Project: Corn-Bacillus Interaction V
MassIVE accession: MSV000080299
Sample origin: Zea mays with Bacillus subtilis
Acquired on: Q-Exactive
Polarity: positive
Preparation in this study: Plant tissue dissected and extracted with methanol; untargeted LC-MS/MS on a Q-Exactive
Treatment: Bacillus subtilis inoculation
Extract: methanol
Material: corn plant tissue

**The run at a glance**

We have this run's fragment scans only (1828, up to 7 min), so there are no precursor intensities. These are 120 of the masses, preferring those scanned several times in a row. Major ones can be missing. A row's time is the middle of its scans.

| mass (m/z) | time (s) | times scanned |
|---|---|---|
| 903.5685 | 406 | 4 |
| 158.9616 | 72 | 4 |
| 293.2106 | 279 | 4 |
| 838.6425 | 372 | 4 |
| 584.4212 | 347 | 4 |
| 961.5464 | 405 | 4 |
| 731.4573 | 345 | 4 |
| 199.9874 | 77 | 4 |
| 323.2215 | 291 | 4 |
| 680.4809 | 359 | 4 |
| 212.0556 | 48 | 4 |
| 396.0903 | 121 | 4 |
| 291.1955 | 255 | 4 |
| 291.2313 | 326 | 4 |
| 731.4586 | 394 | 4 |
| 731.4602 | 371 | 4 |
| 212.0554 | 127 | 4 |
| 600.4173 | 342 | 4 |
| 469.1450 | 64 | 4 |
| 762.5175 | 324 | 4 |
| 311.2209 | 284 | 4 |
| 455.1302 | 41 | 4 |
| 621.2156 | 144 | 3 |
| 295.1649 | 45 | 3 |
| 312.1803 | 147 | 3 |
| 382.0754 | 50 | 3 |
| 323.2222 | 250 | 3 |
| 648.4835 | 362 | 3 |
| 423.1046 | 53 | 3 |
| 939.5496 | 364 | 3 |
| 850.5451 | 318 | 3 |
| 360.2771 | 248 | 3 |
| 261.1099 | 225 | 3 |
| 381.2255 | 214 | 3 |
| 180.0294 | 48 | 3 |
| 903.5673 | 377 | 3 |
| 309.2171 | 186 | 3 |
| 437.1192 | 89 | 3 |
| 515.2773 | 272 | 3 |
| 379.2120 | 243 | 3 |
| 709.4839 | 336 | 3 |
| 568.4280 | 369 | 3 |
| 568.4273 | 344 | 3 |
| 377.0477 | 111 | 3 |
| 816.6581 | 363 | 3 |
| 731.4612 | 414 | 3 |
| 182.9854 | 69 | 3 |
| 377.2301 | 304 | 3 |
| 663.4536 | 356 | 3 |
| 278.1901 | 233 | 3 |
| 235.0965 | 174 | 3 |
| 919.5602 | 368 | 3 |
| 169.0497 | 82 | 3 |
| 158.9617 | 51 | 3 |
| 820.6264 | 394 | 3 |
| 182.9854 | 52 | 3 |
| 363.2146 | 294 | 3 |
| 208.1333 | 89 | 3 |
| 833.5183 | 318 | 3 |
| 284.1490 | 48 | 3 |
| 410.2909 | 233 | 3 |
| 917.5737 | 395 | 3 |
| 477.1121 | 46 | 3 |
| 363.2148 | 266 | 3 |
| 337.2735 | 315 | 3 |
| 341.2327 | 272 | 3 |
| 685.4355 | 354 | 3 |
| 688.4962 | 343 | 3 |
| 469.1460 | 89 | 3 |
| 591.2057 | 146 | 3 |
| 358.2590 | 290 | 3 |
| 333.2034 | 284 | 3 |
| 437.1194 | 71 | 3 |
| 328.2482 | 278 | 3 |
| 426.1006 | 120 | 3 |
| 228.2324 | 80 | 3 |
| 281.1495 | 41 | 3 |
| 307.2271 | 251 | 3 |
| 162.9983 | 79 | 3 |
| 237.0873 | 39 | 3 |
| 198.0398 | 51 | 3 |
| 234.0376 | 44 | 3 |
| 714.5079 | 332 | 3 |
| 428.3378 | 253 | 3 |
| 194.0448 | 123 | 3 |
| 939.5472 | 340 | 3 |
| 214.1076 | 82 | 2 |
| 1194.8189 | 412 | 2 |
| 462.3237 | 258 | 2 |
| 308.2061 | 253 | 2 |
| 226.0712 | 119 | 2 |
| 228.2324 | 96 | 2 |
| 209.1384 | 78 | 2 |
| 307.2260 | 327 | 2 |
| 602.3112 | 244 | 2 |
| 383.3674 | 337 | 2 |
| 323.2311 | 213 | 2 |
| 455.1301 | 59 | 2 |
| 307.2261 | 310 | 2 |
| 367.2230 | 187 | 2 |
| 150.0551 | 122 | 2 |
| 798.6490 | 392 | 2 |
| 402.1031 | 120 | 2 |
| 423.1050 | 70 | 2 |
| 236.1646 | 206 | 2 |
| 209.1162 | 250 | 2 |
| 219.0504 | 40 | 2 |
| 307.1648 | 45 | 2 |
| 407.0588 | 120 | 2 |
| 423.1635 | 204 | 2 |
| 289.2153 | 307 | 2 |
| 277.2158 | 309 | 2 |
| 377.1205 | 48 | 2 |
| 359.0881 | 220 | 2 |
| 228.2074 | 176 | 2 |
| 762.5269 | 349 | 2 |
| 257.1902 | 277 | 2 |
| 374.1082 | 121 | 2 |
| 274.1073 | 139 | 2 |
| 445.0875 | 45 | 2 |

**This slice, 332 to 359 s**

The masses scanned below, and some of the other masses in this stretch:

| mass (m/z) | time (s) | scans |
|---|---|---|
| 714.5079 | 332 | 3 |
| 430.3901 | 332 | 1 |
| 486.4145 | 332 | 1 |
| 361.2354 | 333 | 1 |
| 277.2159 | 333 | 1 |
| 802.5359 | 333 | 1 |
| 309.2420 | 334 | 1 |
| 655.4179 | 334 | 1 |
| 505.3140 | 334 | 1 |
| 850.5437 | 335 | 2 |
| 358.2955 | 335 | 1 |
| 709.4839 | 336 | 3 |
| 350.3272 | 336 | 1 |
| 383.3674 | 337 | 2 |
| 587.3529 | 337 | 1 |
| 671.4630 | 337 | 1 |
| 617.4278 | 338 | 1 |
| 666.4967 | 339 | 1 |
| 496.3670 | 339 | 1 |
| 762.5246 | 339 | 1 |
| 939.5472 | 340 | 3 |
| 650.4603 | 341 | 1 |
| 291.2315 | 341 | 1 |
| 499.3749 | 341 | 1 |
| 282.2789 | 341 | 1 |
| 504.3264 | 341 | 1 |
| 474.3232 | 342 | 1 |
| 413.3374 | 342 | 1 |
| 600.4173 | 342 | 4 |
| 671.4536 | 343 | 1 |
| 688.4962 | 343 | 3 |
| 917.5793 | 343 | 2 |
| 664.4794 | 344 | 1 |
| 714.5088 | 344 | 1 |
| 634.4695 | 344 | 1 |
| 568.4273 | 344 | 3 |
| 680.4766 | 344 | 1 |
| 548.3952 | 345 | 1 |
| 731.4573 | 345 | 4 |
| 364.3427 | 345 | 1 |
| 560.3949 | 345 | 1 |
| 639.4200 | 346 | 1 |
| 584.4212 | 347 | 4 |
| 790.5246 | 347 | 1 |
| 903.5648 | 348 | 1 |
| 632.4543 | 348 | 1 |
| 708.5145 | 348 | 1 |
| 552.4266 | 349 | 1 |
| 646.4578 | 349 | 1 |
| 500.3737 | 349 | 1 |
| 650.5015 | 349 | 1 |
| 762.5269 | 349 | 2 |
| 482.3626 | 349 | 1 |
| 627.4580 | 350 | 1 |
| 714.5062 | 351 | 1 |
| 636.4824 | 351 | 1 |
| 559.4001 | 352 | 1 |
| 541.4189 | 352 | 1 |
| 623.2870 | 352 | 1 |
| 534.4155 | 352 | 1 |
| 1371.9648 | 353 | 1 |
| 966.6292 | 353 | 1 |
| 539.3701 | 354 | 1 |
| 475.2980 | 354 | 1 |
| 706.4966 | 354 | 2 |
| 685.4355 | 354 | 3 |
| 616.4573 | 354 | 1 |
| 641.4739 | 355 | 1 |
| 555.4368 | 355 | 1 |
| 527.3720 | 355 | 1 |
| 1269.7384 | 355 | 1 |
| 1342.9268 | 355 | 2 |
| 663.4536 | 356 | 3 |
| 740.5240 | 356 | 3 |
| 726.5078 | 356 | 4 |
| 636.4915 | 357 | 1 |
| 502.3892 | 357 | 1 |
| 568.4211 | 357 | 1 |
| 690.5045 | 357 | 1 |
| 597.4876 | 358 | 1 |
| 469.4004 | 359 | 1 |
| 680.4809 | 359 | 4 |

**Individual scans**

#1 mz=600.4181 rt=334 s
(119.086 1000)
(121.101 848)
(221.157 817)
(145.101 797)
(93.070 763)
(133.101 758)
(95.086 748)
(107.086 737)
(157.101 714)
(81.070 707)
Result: By mass alone: 157.101 C12H13+, 145.101 C11H13+, 133.101 C10H13+, 121.101 C9H13+, 119.086 C9H11+, 107.086 C8H11+, 95.086 C7H11+, 93.070 C7H9+, 81.070 C6H9+. No formula scored well. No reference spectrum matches.

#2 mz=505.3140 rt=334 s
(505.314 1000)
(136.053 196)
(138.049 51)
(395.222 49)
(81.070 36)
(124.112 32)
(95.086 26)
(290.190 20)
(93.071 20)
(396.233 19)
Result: By mass alone: 124.112 C8H14N+, 95.086 C7H11+, 81.070 C6H9+. No formula scored well. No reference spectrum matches.

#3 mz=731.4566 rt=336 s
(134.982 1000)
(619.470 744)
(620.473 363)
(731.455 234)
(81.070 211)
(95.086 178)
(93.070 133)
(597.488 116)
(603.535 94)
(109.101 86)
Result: By mass alone: 109.101 C8H13+, 95.086 C7H11+, 93.070 C7H9+, 81.070 C6H9+. No formula scored well. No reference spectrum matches.

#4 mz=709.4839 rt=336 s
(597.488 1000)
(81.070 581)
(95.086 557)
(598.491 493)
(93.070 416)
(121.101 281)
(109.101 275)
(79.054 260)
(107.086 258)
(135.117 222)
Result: [M+H]+ of C40H69O8P; a weak lead is CCC=CCC=CCC=CCCCCCCCC(=O)OC(COC(=O)CCCCCCCC=CCC=CCCCCC)COP(=O)(O)OC or something close to it. Class: Glycerophospholipids.
Fragment ions:
- 597.488 = C39H65O4+
- 135.117 = C10H15+
- 121.101 = C9H13+
- 109.101 = C8H13+
- 107.086 = C8H11+
- 95.086 = C7H11+
- 93.070 = C7H9+
- 81.070 = C6H9+
- 79.054 = C6H7+

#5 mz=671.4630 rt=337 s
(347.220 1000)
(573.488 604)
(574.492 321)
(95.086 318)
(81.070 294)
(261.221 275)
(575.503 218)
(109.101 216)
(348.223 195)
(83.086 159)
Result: Composition C37H68O8P+; not identified further.
Fragment ions:
- 575.503 = C37H67O4+ (loss of HO4P)
- 573.488 = C37H65O4+ (loss of H3PO4)
- 261.221 = C18H29O+
- 109.101 = C8H13+
- 95.086 = C7H11+
- 83.086 = C6H11+
- 81.070 = C6H9+

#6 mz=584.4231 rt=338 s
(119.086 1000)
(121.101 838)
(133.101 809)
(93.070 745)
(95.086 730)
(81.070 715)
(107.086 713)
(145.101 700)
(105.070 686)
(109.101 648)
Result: By mass alone: 145.101 C11H13+, 133.101 C10H13+, 121.101 C9H13+, 119.086 C9H11+, 109.101 C8H13+, 107.086 C8H11+, 105.070 C8H9+, 95.086 C7H11+, 93.070 C7H9+, 81.070 C6H9+. No formula scored well. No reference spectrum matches.

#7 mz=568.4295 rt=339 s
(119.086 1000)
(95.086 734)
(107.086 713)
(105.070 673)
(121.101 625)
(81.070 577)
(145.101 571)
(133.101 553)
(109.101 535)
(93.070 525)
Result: By mass alone: 145.101 C11H13+, 133.101 C10H13+, 121.101 C9H13+, 119.086 C9H11+, 109.101 C8H13+, 107.086 C8H11+, 105.070 C8H9+, 95.086 C7H11+, 93.070 C7H9+, 81.070 C6H9+. No formula scored well. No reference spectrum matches.

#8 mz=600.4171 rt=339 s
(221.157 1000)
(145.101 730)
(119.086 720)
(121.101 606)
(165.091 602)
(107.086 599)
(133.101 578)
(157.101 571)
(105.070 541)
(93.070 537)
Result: By mass alone: 157.101 C12H13+, 145.101 C11H13+, 133.101 C10H13+, 121.101 C9H13+, 119.086 C9H11+, 107.086 C8H11+, 105.070 C8H9+, 93.070 C7H9+. No formula scored well. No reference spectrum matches.

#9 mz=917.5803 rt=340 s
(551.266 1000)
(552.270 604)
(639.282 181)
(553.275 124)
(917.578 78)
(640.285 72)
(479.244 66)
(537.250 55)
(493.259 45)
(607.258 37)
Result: Ion formula probably C56H77N4O7+.
Fragment ions:
- 917.578 = precursor
- 639.282 = C36H39N4O7+
- 552.270 = C30H38N3O7+
- 551.266 = C33H35N4O4+
- 537.250 = C32H33N4O4+
Candidates for C56H76N4O7 [M+H]+, with the chance of each:
- C=Cc1c(C)c2cc3nc(c4c5nc(cc6[nH]c(cc1[nH]2)c(C)c6CC)C(C)=C5C(=O)OC4(OC)C(=O)OC)C(CCC(=O)OCC=C(C)CCCC(C)CCCC(C)CCCC(C)C)C3C 0.17
- C=Cc1c2[nH]c(c1C)C=C1N=C(C(=C(O)C(=O)OC)C3=NC(=CC4=NC(=C2)C(C)=C4CC)C(C)=C3C(=O)OC)C(CCC(=O)OCC=C(C)CCCC(C)CCCC(C)CCCC(C)C)C1C 0.06
- not listed 0.77

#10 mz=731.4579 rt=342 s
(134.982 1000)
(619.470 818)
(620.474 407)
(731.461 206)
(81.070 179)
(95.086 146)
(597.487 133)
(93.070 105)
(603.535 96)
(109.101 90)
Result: By mass alone: 109.101 C8H13+, 95.086 C7H11+, 93.070 C7H9+, 81.070 C6H9+. No formula scored well. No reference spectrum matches.

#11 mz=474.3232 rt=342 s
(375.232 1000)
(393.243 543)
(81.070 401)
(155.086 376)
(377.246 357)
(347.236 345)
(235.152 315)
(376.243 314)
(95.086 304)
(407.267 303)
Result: Ion formula probably C28H44NO5+.

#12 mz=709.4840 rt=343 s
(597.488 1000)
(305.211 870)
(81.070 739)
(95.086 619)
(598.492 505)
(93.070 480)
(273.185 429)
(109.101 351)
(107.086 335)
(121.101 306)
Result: Ion C40H70O8P+, likely [M+H]+ of C40H69O8P; structure open. A better scan would help confirm this.
Fragment ions:
- 597.488 = C39H65O4+
- 305.211 = C19H29O3+
- 273.185 = C18H25O2+
- 121.101 = C9H13+
- 109.101 = C8H13+
- 107.086 = C8H11+
- 95.086 = C7H11+
- 93.070 = C7H9+
- 81.070 = C6H9+

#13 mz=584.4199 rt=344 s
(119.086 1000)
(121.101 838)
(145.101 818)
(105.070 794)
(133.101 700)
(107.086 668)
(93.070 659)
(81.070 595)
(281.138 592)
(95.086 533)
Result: By mass alone: 145.101 C11H13+, 133.101 C10H13+, 121.101 C9H13+, 119.086 C9H11+, 107.086 C8H11+, 105.070 C8H9+, 95.086 C7H11+, 93.070 C7H9+, 81.070 C6H9+. No formula scored well. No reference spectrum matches.

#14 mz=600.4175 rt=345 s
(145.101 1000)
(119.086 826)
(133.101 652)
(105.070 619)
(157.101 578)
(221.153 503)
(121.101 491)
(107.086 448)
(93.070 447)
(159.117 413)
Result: By mass alone: 159.117 C12H15+, 157.101 C12H13+, 145.101 C11H13+, 133.101 C10H13+, 121.101 C9H13+, 119.086 C9H11+, 107.086 C8H11+, 105.070 C8H9+, 93.070 C7H9+. Candidate ion formulas, none certain: C36H59NO4P+ 0.17. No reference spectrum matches.

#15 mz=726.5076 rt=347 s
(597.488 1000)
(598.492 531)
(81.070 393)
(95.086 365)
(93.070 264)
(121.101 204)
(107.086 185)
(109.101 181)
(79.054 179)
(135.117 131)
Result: [M+NH4]+ of C40H69O8P; a weak lead is CCC=CCC=CCC=CCCCCCCCC(=O)OC(COC(=O)CCCCCCCC=CCC=CCCCCC)COP(=O)(O)OC or something close to it.
Fragment ions:
- 135.117 = C10H15+
- 121.101 = C9H13+
- 109.101 = C8H13+
- 107.086 = C8H11+
- 95.086 = C7H11+
- 93.070 = C7H9+
- 81.070 = C6H9+
- 79.054 = C6H7+

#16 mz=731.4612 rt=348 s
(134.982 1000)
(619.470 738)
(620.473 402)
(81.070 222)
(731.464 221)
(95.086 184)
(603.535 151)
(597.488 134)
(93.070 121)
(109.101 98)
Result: By mass alone: 109.101 C8H13+, 95.086 C7H11+, 93.070 C7H9+, 81.070 C6H9+. No formula scored well. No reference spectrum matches.

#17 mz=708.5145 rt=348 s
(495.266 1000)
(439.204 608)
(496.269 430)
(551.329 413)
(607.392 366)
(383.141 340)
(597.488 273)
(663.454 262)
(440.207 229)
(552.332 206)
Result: Neutral losses: C2H7N to 663.454. No formula scored well. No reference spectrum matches.

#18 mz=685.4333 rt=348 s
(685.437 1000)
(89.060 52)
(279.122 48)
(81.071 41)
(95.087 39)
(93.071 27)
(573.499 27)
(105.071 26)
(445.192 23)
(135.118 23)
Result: Ion formula probably C42H63NaO4P+. This ion alone may not settle the call.

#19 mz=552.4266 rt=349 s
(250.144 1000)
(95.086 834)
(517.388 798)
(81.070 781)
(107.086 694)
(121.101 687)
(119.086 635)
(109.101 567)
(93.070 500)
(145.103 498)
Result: Ion formula probably C32H58NO6+. This ion alone may not settle the call.
Fragment ions:
- 517.388 = C32H53O5+ (loss of H2O + NH3)
- 250.144 = C14H20NO3+
- 121.101 = C9H13+
- 119.086 = C9H11+
- 109.101 = C8H13+
- 107.086 = C8H11+
- 95.086 = C7H11+
- 93.070 = C7H9+
- 81.070 = C6H9+

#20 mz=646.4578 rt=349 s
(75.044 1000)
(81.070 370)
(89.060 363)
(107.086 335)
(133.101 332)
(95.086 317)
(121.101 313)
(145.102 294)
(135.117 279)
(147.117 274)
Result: By mass alone: 147.117 C11H15+, 145.102 C11H13+, 135.117 C10H15+, 133.101 C10H13+, 121.101 C9H13+, 107.086 C8H11+, 95.086 C7H11+, 89.060 C4H9O2+, 81.070 C6H9+, 75.044 C3H7O2+. Commonly read as 89.060 (polyethylene glycol unit), though other structures fit. Candidate ion formulas, none certain: C40H60N3O4+ 0.08. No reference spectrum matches.

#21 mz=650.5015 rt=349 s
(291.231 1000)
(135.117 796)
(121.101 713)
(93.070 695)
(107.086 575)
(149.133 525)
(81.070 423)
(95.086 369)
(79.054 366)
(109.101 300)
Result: By mass alone: 149.133 C11H17+, 135.117 C10H15+, 121.101 C9H13+, 109.101 C8H13+, 107.086 C8H11+, 95.086 C7H11+, 93.070 C7H9+, 81.070 C6H9+, 79.054 C6H7+. Candidate ion formulas, none certain: C38H68NO7+ 0.37. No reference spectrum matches.

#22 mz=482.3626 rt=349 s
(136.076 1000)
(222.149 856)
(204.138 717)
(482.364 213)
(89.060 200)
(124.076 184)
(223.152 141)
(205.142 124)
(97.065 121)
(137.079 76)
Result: Ion formula probably C31H48NO3+. This ion alone may not settle the call.
Fragment ions:
- 482.364 = precursor
- 222.149 = C13H20NO2+
- 204.138 = C13H18NO+
- 136.076 = C8H10NO+
- 124.076 = C7H10NO+
- 97.065 = C6H9O+

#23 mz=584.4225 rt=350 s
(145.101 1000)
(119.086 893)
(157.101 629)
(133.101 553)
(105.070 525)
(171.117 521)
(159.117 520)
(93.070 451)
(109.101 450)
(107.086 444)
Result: By mass alone: 171.117 C13H15+, 159.117 C12H15+, 157.101 C12H13+, 145.101 C11H13+, 133.101 C10H13+, 119.086 C9H11+, 109.101 C8H13+, 107.086 C8H11+, 105.070 C8H9+, 93.070 C7H9+. No formula scored well. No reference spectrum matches.

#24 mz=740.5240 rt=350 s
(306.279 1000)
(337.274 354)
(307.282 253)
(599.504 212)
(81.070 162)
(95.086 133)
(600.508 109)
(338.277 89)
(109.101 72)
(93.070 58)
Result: Ion C41H75NO8P+, likely [M+H]+ of C41H74NO8P; structure open.
Fragment ions:
- 600.508 = C35H71NO4P+
- 599.504 = C39H67O4+
- 337.274 = C21H37O3+
- 306.279 = C20H36NO+
- 109.101 = C8H13+
- 95.086 = C7H11+
- 93.070 = C7H9+
- 81.070 = C6H9+

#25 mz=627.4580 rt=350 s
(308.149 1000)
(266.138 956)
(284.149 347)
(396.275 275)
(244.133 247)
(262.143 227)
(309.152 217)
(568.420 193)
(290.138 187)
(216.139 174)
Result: Ion formula probably C34H63N2O8+.
Fragment ions:
- 568.420 = C32H58NO7+ (loss of C2H5NO)
- 396.275 = C22H38NO5+
- 308.149 = C16H22NO5+
- 290.138 = C16H20NO4+
- 284.149 = C14H22NO5+
- 266.138 = C14H20NO4+
- 262.143 = C15H20NO3+
- 244.133 = C15H18NO2+
- 216.139 = C14H18NO+

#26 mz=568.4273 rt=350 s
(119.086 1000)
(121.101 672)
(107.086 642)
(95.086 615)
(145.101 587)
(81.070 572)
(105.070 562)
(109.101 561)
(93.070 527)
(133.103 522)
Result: By mass alone: 145.101 C11H13+, 121.101 C9H13+, 119.086 C9H11+, 109.101 C8H13+, 107.086 C8H11+, 105.070 C8H9+, 95.086 C7H11+, 93.070 C7H9+, 81.070 C6H9+. No formula scored well. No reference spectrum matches.

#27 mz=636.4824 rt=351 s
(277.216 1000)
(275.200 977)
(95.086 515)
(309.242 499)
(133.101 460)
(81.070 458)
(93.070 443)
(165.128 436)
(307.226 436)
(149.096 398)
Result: Ion formula probably C37H66NO7+.
Fragment ions:
- 309.242 = C19H33O3+
- 307.226 = C19H31O3+
- 277.216 = C18H29O2+
- 275.200 = C18H27O2+
- 165.128 = C11H17O+
- 149.096 = C10H13O+
- 133.101 = C10H13+
- 95.086 = C7H11+
- 93.070 = C7H9+
- 81.070 = C6H9+

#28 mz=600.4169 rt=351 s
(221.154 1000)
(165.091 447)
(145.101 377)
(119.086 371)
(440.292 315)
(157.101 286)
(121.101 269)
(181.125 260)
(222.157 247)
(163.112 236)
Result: Ion formula probably C40H55O4+. The selected precursor is its M+1 isotope peak.

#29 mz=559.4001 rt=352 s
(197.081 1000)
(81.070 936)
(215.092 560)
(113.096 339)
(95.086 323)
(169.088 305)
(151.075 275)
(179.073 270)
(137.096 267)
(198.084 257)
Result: Ion formula probably C32H56NaO6+. This ion alone may not settle the call.
Fragment ions:
- 215.092 = C10H15O5+
- 197.081 = C10H13O4+
- 151.075 = C9H11O2+
- 137.096 = C9H13O+
- 113.096 = C7H13O+
- 95.086 = C7H11+
- 81.070 = C6H9+

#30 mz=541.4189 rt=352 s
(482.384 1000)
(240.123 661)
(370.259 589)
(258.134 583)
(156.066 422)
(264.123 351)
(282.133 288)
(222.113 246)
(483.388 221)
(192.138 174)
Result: No formula scored well. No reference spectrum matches.

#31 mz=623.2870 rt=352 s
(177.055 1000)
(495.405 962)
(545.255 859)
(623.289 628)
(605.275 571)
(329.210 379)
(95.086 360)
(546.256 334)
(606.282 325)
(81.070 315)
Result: Ion C36H39N4O6+, likely [M+H]+ of C36H38N4O6; structure open. Class: Tetrapyrroles and derivatives. A better scan would help confirm this.
Fragment ions:
- 623.289 = precursor
- 606.282 = C36H38N4O5+•
- 605.275 = C36H37N4O5+ (loss of H2O)
- 545.255 = C34H33N4O3+ (loss of C2H6O3)
- 177.055 = C10H9O3+
- 95.086 = C7H11+
- 81.070 = C6H9+

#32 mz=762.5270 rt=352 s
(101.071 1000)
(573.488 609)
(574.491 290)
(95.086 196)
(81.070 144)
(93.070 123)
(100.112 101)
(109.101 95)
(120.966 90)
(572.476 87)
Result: Ion formula probably C38H78NNaO10P+. This ion alone may not settle the call.
Fragment ions:
- 572.476 = C31H68NNaO4P+
- 109.101 = C8H13+
- 100.112 = C6H14N+
- 95.086 = C7H11+
- 93.070 = C7H9+
- 81.070 = C6H9+

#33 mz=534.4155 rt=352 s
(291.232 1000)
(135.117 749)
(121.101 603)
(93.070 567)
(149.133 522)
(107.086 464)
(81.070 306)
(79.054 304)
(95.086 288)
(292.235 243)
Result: Ion formula probably C32H56NO5+.
Fragment ions:
- 291.232 = C19H31O2+
- 149.133 = C11H17+
- 135.117 = C10H15+
- 121.101 = C9H13+
- 107.086 = C8H11+
- 95.086 = C7H11+
- 93.070 = C7H9+
- 81.070 = C6H9+
- 79.054 = C6H7+

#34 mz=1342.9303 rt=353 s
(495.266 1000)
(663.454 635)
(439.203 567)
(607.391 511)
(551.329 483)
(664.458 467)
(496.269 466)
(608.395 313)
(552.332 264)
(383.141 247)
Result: Ion formula probably C84H130NO8P2+. This ion alone may not settle the call. Much of the strong signal is not assigned to this ion.

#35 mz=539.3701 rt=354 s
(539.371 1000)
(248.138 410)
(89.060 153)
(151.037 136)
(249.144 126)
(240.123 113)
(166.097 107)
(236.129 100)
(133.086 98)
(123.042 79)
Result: Ion formula probably C32H52NaO5+.
Fragment ions:
- 539.371 = precursor
- 151.037 = C6H8NaO3+
- 123.042 = C5H8NaO2+

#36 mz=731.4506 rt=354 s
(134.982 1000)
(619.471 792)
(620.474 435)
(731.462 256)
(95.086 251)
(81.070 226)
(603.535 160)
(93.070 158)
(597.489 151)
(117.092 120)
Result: By mass alone: 95.086 C7H11+, 93.070 C7H9+, 81.070 C6H9+. No formula scored well. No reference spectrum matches.

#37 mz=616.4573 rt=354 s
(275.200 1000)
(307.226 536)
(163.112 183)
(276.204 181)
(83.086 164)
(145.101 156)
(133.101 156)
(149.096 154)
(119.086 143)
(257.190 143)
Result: Candidate ion formulas, none certain: C37H62NO6+ 0.65. Under C37H62NO6+: assigned ions: 307.226 C19H31O3+, 275.200 C18H27O2+, 257.190 C18H25O+, 163.112 C11H15O+, 149.096 C10H13O+, 145.101 C11H13+, 133.101 C10H13+, 119.086 C9H11+, 83.086 C6H11+. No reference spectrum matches.

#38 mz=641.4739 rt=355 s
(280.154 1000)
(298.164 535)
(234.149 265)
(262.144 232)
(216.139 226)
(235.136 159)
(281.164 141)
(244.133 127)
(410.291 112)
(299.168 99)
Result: Ion formula probably C35H65N2O8+.
Fragment ions:
- 410.291 = C23H40NO5+
- 298.164 = C15H24NO5+
- 281.164 = C18H21N2O+
- 280.154 = C15H22NO4+
- 262.144 = C15H20NO3+
- 244.133 = C15H18NO2+
- 235.136 = C17H17N+•
- 234.149 = C14H20NO2+
- 216.139 = C14H18NO+

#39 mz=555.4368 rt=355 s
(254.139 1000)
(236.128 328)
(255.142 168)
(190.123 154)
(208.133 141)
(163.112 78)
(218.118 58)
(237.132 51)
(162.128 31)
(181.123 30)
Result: Ion formula probably C31H59N2O6+.
Fragment ions:
- 254.139 = C13H20NO4+
- 236.128 = C13H18NO3+
- 218.118 = C13H16NO2+
- 208.133 = C12H18NO2+
- 190.123 = C12H16NO+
- 163.112 = C11H15O+

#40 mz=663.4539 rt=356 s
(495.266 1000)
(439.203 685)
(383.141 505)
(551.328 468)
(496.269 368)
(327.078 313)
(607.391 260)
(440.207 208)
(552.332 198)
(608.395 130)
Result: Putatively Tris(2,4-di-tert-butylphenyl)phosphate (C42H63O4P, [M+H]+): CC(C)(C)c1ccc(OP(=O)(Oc2ccc(C(C)(C)C)cc2C(C)(C)C)Oc2ccc(C(C)(C)C)cc2C(C)(C)C)c(C(C)(C)C)c1.
Fragment ions:
- 607.391 = C38H56O4P+ (loss of C4H8)
- 551.328 = C34H48O4P+
- 495.266 = C30H40O4P+
- 439.203 = C26H32O4P+
- 383.141 = C22H24O4P+
- 327.078 = C18H16O4P+

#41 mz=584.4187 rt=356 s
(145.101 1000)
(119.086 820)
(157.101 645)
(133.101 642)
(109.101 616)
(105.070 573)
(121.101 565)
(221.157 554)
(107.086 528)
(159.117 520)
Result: By mass alone: 159.117 C12H15+, 157.101 C12H13+, 145.101 C11H13+, 133.101 C10H13+, 121.101 C9H13+, 119.086 C9H11+, 109.101 C8H13+, 107.086 C8H11+, 105.070 C8H9+. Candidate ion formulas, none certain: C29H62NO8S+ 0.09. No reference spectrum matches.

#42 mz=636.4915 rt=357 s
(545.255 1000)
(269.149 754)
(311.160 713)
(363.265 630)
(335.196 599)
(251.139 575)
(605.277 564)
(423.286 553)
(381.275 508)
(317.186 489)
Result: No formula scored well. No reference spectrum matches.

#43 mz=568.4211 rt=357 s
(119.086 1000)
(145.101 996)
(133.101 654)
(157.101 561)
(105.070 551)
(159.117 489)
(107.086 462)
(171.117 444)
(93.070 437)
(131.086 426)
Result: Candidate ion formulas, none certain: C32H58NO7+ 0.74. Under C32H58NO7+: fragment formulas: 171.117 C13H15+, 159.117 C12H15+, 157.101 C12H13+, 145.101 C11H13+, 133.101 C10H13+, 131.086 C10H11+, 119.086 C9H11+, 107.086 C8H11+, 105.070 C8H9+, 93.070 C7H9+. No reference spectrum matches.

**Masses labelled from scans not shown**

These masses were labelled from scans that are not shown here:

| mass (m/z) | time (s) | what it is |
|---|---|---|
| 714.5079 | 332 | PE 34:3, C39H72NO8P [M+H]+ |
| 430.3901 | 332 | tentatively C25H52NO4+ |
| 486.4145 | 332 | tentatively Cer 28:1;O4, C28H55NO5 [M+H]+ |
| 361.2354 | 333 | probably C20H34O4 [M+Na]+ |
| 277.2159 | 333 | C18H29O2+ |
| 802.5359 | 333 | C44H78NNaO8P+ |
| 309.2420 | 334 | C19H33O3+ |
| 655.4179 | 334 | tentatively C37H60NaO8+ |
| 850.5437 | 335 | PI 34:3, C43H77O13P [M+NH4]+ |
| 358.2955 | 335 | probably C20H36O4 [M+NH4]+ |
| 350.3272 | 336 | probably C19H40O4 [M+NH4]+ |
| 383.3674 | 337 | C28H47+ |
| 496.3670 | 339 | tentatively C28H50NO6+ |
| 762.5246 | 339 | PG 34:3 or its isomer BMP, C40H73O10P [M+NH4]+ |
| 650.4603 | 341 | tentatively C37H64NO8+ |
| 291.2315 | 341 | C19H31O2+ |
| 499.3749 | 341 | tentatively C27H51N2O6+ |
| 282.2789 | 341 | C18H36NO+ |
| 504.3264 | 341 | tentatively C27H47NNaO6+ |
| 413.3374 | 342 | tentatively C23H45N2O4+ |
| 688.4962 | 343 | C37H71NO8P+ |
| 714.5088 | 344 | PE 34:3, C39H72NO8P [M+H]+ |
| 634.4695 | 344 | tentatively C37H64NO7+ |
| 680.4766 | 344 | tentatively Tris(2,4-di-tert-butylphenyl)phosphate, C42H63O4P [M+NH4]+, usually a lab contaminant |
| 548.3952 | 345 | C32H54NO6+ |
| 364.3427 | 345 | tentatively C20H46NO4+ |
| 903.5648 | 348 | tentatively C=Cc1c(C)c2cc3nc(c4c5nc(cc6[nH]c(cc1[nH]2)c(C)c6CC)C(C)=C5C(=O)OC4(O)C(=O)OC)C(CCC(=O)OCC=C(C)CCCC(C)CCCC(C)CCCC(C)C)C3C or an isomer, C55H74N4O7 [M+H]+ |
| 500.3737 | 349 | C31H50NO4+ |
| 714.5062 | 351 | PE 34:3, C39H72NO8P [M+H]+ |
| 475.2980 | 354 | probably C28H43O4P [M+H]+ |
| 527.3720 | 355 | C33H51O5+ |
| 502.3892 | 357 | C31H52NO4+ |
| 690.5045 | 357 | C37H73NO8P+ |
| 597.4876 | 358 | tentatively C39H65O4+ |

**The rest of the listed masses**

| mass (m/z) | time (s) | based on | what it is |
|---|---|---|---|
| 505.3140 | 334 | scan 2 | not assigned |
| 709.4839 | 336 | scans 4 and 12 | tentatively CCC=CCC=CCC=CCCCCCCCC(=O)OC(COC(=O)CCCCCCCC=CCC=CCCCCC)COP(=O)(O)OC or an isomer, C40H69O8P [M+H]+ |
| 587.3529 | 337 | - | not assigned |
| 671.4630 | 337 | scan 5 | C37H68O8P+ |
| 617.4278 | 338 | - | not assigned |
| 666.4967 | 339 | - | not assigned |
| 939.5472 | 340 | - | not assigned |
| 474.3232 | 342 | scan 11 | tentatively C28H44NO5+ |
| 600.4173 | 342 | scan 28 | perhaps an isotope peak of C40H55O4+ |
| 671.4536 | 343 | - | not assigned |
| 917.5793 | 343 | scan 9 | tentatively C56H77N4O7+ |
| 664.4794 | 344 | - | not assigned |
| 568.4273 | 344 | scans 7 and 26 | not assigned |
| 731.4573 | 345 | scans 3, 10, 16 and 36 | not assigned |
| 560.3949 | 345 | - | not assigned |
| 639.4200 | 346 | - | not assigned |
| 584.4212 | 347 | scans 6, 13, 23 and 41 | not assigned |
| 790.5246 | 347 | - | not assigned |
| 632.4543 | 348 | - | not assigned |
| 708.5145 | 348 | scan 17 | not assigned |
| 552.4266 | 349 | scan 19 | tentatively C32H58NO6+ |
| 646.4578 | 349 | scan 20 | not assigned |
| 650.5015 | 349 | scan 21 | not assigned |
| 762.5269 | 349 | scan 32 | tentatively C38H78NNaO10P+ |
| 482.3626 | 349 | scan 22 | tentatively C31H48NO3+ |
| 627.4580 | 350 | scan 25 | tentatively C34H63N2O8+ |
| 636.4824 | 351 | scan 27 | tentatively C37H66NO7+ |
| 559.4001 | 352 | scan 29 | tentatively C32H56NaO6+ |
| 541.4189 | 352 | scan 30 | not assigned |
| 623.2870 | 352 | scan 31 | probably C36H38N4O6 [M+H]+ |
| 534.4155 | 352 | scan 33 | tentatively C32H56NO5+ |
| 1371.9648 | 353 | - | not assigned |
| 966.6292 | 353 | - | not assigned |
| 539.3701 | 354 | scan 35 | tentatively C32H52NaO5+ |
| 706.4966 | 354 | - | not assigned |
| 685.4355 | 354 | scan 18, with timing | probably [M+Na]+ of the molecule that gives 663.4536 (putatively Tris(2,4-di-tert-butylphenyl)phosphate), usually a lab contaminant |
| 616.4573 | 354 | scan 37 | not assigned |
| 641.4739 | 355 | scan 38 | tentatively C35H65N2O8+ |
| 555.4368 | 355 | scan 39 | tentatively C31H59N2O6+ |
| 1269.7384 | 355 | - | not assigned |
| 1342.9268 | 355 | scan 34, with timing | probably [2M+NH4]+ of the molecule that gives 663.4536 (putatively Tris(2,4-di-tert-butylphenyl)phosphate), usually a lab contaminant |
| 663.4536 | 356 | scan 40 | putatively Tris(2,4-di-tert-butylphenyl)phosphate, C42H63O4P [M+H]+, usually a lab contaminant |
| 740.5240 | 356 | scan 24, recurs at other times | probably C41H74NO8P [M+H]+ (perhaps background, or a peak's tail) |
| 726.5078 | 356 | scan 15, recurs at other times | tentatively CCC=CCC=CCC=CCCCCCCCC(=O)OC(COC(=O)CCCCCCCC=CCC=CCCCCC)COP(=O)(O)OC or an isomer, C40H69O8P [M+NH4]+ (perhaps background, or a peak's tail) |
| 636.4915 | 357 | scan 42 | not assigned |
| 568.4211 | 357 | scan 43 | not assigned |
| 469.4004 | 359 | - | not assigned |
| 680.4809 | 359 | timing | probably [M+NH4]+ of the molecule that gives 663.4536 (putatively Tris(2,4-di-tert-butylphenyl)phosphate), usually a lab contaminant |

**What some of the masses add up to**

- At 356 s, 4 masses probably come from one molecule, putatively Tris(2,4-di-tert-butylphenyl)phosphate (C42H63O4P), usually a lab contaminant: 663.4536 [M+H]+, 685.4355 [M+Na]+, 680.4809 [M+NH4]+ and 1342.9268 [2M+NH4]+.